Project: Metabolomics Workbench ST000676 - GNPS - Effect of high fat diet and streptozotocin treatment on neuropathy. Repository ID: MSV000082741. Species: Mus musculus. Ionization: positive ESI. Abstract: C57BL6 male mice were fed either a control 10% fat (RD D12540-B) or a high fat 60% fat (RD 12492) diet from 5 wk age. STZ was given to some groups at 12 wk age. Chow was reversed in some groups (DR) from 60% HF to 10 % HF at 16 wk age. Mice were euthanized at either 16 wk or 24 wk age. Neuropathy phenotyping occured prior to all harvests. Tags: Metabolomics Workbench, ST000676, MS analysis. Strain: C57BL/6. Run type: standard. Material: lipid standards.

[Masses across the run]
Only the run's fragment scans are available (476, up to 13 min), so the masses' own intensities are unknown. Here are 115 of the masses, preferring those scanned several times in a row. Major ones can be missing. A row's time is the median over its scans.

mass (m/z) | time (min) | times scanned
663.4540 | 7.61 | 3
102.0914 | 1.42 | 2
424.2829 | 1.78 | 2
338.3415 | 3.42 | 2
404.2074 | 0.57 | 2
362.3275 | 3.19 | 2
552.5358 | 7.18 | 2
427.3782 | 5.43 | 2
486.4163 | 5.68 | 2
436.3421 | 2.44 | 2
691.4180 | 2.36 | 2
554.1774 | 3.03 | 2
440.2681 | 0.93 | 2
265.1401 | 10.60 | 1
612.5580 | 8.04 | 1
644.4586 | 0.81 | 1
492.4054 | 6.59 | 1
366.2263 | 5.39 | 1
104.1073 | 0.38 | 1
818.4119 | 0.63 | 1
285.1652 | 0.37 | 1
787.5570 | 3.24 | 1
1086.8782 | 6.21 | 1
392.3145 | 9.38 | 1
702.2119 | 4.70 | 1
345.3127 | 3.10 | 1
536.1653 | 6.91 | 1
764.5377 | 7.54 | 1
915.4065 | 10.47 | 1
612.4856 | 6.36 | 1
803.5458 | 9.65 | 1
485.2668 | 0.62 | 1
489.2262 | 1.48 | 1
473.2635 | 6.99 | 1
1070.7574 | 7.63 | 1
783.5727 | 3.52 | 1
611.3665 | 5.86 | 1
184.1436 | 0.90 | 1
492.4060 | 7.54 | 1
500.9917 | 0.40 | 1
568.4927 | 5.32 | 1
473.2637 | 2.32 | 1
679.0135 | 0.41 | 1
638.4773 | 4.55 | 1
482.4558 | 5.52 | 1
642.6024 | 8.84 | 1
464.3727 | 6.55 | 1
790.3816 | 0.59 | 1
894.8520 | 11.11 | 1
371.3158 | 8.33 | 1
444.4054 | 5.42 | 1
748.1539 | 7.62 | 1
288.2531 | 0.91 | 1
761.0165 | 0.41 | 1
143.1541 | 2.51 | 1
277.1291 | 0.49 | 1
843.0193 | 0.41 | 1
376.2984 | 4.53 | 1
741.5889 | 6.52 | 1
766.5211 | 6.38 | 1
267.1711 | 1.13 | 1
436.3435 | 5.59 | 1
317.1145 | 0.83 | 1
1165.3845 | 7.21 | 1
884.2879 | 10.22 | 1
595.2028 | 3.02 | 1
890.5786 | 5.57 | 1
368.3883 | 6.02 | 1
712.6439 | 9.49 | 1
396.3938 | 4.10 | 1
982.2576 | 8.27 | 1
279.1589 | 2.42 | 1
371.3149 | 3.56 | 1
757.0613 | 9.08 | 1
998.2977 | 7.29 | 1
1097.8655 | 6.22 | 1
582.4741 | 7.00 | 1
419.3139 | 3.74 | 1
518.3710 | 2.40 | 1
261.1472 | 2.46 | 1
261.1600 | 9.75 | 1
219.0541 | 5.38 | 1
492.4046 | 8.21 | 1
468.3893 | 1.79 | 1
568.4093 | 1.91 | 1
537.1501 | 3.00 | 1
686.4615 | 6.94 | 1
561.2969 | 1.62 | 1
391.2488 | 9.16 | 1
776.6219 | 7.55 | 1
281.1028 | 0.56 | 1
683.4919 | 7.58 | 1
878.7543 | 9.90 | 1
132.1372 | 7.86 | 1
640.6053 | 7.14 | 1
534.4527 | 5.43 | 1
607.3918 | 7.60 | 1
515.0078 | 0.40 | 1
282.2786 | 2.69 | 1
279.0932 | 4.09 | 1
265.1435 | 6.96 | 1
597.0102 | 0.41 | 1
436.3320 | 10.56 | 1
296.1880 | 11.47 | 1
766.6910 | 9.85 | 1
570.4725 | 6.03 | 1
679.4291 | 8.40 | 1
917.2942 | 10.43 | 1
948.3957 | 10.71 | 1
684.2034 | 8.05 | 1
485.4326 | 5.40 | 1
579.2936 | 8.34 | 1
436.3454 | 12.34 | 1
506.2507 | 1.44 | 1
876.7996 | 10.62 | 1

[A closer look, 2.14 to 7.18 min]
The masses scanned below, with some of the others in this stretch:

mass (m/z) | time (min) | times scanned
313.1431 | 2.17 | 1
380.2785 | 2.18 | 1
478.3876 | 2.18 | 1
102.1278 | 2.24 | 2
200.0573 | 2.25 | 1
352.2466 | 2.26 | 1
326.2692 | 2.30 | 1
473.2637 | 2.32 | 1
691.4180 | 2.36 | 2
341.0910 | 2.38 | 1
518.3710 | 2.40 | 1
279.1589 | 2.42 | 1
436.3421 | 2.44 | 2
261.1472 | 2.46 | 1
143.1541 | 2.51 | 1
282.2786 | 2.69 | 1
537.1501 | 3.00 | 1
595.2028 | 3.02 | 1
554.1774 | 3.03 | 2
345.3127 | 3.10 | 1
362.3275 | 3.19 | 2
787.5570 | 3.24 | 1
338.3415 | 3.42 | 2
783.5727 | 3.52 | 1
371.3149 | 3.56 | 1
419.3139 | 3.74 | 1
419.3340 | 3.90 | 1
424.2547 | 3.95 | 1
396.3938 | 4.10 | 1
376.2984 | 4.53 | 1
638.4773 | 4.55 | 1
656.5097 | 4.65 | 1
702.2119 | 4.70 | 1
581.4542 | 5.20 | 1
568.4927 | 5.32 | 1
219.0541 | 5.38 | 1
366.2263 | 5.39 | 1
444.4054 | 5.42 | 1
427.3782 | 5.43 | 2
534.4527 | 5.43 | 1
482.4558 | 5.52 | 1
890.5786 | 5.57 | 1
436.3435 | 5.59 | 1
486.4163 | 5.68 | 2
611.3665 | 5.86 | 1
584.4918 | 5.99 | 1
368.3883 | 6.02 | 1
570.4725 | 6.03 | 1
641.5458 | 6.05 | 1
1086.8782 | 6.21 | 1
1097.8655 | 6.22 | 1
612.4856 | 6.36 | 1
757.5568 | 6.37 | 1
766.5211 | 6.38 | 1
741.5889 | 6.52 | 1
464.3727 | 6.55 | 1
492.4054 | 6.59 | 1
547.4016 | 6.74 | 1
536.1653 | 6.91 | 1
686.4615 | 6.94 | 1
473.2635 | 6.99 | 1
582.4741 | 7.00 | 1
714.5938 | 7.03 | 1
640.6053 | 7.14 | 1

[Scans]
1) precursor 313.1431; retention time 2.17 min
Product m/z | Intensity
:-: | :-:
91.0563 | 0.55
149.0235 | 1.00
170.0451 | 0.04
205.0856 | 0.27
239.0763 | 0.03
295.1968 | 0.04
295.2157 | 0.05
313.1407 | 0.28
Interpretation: Likely Benzyl butyl phthalate, CCCCOC(=O)c1ccccc1C(=O)OCc1ccccc1 or a close isomer (C19H20O4, [M+H]+). This scan alone may not settle the call.
Annotated peaks:
  149.0235 = C8H5O3+
  205.0856 = C12H13O3+
  313.1407 = precursor

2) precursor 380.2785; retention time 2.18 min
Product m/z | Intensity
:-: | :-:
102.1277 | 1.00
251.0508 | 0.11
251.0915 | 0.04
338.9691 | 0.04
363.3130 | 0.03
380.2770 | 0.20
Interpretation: Fragments with one fitting formula: 102.1277 C6H16N+. Ranked ion formulas (unconfirmed): C22H38NO4+ 0.26. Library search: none.

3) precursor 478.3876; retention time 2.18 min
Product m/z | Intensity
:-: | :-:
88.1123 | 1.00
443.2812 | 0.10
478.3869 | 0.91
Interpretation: The ion is C29H52NO4+. This scan alone may not settle the call.
Annotated peaks:
  88.1123 = C5H14N+
  478.3869 = precursor

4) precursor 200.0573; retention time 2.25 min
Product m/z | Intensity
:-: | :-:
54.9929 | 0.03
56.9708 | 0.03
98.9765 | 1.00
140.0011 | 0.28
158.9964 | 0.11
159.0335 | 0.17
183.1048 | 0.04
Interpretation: Reads as calcium adduct ion (CaC7H14NO3+).

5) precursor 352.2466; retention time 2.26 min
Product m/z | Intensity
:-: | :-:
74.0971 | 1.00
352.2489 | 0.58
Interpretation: The ion is C20H34NO4+. This scan alone may not settle the call.
Annotated peaks:
  74.0971 = C4H12N+
  352.2489 = precursor

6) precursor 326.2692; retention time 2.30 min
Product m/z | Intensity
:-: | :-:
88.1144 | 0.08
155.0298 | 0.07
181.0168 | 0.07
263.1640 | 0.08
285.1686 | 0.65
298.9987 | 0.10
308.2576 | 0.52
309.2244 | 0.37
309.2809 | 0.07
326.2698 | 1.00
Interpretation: Tentative composition C19H36NO3+. This scan alone may not settle the call.

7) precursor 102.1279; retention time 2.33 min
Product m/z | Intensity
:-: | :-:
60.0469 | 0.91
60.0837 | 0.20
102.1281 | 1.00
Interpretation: Tentative composition C6H16N+.

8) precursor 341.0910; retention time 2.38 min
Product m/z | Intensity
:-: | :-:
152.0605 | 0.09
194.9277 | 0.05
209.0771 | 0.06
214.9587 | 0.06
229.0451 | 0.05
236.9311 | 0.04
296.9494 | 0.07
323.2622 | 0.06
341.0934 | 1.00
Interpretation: Tentative composition C19H18O4P+. This scan alone may not settle the call.

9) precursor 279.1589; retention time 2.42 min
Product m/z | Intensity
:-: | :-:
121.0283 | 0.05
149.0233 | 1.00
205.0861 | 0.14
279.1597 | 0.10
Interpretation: Ion C16H23O4+, likely [M+H]+ of C16H22O4; structure open. Likely class: Benzene and substituted derivatives.
Annotated peaks:
  121.0283 = C7H5O2+
  149.0233 = C8H5O3+
  205.0861 = C12H13O3+ (C4H10O lost)
  279.1597 = precursor
Candidates for C16H22O4 [M+H]+, with the chance of each:
  0.38 Dibutyl phthalate, CCCCOC(=O)c1ccccc1C(=O)OCCCC
  0.07 Diisobutyl phthalate, CC(C)COC(=O)c1ccccc1C(=O)OCC(C)C
  0.06 Octyl hydrogen phthalate, CCCCCCCCOC(=O)c1ccccc1C(=O)O
  0.49 none of these

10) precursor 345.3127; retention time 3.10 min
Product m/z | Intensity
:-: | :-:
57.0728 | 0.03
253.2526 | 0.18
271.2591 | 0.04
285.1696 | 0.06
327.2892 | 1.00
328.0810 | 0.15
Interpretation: Tentative composition C22H42NaO+. Another ion of the same compound would help confirm this. Some main peaks are unassigned, so the spectrum may be mixed.

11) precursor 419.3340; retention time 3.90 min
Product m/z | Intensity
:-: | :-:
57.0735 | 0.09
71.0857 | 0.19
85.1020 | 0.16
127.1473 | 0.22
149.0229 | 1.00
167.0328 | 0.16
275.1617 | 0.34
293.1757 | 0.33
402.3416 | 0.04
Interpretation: Fragments with one fitting formula: 127.1473 C9H19+, 85.1020 C6H13+, 71.0857 C5H11+. No formula scored well. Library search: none.

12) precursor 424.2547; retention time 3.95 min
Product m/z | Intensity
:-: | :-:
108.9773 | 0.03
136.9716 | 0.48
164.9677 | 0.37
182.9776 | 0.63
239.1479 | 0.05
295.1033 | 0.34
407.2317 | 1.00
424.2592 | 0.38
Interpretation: Ion C20H42NO4S2+, likely [M+NH4]+ of C20H38O4S2; structure open.
Annotated peaks:
  136.9716 = C3H5O2S2+
  164.9677 = C4H5O3S2+
  182.9776 = C4H7O4S2+
  295.1033 = C12H23O4S2+
  424.2592 = precursor
Candidates for C20H38O4S2 [M+NH4]+, with the chance of each:
  0.29 CCCCC(CC)COC(=O)CSSCC(=O)OCC(CC)CCCC
  0.14 CC(C)CCCCCOC(=O)CSSCC(=O)OCCCCCC(C)C
  0.07 octyl 2-[(2-octoxy-2-oxoethyl)disulfanyl]acetate, CCCCCCCCOC(=O)CSSCC(=O)OCCCCCCCC
  0.04 CCCCC(C)CCOC(=O)CSSCC(=O)OCCC(C)CCCC
  0.03 CC(C)CCC(C)COC(=O)CSSCC(=O)OCC(C)CCC(C)C
  0.43 none of these

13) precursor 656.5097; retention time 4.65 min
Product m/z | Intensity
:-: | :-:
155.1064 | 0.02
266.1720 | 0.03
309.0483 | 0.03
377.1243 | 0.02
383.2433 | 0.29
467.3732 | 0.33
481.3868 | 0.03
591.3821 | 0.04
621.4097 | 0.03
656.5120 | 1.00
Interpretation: Tentative composition C37H70NO8+.
Annotated peaks:
  155.1064 = C9H15O2+
  383.2433 = C21H35O6+
  467.3732 = C28H51O5+
  481.3868 = C29H53O5+
  656.5120 = precursor

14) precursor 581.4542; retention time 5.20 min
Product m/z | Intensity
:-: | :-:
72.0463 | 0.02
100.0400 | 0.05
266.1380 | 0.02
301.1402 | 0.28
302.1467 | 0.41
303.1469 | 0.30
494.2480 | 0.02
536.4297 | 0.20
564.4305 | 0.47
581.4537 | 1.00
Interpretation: Mass differences fit CH3NO to 536.4297. Fragments with one fitting formula: 100.0400 C4H6NO2+. No formula scored well. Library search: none.

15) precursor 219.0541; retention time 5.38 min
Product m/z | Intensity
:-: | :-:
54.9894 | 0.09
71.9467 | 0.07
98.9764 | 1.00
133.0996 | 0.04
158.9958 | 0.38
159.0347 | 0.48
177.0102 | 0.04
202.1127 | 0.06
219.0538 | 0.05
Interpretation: Likely metal adduct ion.

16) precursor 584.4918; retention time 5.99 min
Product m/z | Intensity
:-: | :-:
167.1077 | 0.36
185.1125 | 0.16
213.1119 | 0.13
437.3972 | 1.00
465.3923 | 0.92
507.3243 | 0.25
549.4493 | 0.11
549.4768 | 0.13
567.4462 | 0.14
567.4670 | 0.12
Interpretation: Fragments with one fitting formula: 167.1077 C10H15O2+. Ranked ion formulas (unconfirmed): C34H66NO6+ 0.40. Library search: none.

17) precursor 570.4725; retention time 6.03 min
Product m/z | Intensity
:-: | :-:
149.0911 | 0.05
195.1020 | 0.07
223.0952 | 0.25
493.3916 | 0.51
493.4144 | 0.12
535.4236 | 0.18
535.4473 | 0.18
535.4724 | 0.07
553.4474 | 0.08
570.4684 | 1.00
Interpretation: Mass differences fit NH3 to 553.4474. Fragments with one fitting formula: 149.0911 C5H13N2O3+. No formula scored well. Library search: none.

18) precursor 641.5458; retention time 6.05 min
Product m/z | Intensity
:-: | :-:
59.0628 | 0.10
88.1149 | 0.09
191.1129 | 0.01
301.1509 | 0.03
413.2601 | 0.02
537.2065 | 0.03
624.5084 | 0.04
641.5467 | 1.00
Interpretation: Tentative composition C37H73N2O6+. Another ion of the same compound would help confirm this.

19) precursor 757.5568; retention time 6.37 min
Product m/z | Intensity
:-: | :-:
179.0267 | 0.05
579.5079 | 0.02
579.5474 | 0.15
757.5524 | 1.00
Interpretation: Tentative composition C44H78NaO8+. Another ion of the same compound would help confirm this.
Annotated peaks:
  579.5079 = C38H68NaO2+
  757.5524 = precursor

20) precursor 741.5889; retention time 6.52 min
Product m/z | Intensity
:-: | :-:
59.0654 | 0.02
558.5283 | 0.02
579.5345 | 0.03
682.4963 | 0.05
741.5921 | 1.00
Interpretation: Tentative composition C42H82N2O6P+. Another ion of the same compound would help confirm this.

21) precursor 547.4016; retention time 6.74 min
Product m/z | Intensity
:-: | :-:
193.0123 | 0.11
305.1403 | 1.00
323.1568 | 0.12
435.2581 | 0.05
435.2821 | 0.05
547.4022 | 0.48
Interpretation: Tentative composition C33H55O6+. This scan alone may not settle the call.

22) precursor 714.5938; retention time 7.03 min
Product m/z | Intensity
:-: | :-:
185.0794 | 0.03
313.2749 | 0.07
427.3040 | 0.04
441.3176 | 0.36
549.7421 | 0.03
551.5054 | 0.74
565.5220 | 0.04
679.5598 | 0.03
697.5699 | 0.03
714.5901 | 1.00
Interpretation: The ion is C41H80NO8+. Likely class: Glycerolipids.
Annotated peaks:
  185.0794 = C9H13O4+
  313.2749 = C19H37O3+
  427.3040 = C24H43O6+
  441.3176 = C25H45O6+
  714.5901 = precursor

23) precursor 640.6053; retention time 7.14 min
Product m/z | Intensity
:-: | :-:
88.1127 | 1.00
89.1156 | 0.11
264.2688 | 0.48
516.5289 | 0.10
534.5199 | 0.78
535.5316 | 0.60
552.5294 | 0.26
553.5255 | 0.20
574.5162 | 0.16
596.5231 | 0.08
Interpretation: Ranked ion formulas (unconfirmed): C43H78NO2+ 0.72. Under C43H78NO2+: assigned ions: 534.5199 C35H68NO2+, 264.2688 C18H34N+. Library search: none.

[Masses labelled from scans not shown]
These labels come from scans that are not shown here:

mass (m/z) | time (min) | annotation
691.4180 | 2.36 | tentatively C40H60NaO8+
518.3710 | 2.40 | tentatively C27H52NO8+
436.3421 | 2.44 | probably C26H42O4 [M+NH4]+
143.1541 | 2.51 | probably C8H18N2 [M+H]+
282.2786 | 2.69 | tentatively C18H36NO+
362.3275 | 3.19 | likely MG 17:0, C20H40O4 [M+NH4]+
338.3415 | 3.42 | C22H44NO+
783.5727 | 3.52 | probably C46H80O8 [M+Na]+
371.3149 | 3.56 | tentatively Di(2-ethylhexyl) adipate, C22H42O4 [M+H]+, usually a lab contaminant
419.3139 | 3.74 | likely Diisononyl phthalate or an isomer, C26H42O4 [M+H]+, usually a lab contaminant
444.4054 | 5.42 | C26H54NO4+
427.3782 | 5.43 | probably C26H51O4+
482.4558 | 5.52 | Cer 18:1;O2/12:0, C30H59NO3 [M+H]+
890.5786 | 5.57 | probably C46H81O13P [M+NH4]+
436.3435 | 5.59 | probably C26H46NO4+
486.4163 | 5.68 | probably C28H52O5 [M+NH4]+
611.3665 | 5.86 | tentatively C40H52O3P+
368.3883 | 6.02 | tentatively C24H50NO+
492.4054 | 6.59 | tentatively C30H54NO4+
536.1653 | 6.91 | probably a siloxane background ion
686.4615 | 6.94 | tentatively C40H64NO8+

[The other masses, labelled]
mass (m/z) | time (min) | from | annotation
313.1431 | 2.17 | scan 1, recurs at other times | likely Benzyl butyl phthalate or an isomer, C19H20O4 [M+H]+, usually a lab contaminant (perhaps background, or a peak's tail)
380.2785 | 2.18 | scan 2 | unknown
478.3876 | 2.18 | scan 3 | probably C29H52NO4+
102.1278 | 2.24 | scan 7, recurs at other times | tentatively C6H16N+ (perhaps background, or a peak's tail)
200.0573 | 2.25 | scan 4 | probably a calcium adduct ion
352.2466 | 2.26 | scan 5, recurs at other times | probably C20H34NO4+ (perhaps background, or a peak's tail)
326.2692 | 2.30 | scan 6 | tentatively C19H36NO3+
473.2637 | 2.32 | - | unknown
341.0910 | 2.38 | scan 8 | tentatively C19H18O4P+
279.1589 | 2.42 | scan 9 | probably C16H22O4 [M+H]+
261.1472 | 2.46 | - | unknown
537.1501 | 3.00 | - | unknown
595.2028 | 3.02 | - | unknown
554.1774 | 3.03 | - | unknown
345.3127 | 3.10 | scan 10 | tentatively C22H42NaO+ (the spectrum may be mixed)
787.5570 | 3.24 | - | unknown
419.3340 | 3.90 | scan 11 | unknown
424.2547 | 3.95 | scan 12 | probably C20H38O4S2 [M+NH4]+
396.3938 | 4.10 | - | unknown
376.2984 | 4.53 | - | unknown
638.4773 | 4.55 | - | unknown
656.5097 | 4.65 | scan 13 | tentatively C37H70NO8+
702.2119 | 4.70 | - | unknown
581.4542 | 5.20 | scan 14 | unknown
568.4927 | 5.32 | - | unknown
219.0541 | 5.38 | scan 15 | probably a metal adduct ion
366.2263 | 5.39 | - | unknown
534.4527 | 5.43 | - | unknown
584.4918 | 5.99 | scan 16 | unknown
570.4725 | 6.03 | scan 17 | unknown
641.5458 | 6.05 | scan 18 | tentatively C37H73N2O6+
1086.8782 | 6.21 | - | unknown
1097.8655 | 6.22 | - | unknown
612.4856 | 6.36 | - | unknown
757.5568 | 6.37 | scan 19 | tentatively C44H78NaO8+
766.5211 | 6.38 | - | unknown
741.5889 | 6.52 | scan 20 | tentatively C42H82N2O6P+
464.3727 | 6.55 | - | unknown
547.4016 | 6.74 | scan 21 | tentatively C33H55O6+
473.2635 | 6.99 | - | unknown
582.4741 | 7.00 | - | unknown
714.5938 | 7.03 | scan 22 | C41H80NO8+
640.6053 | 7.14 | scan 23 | unknown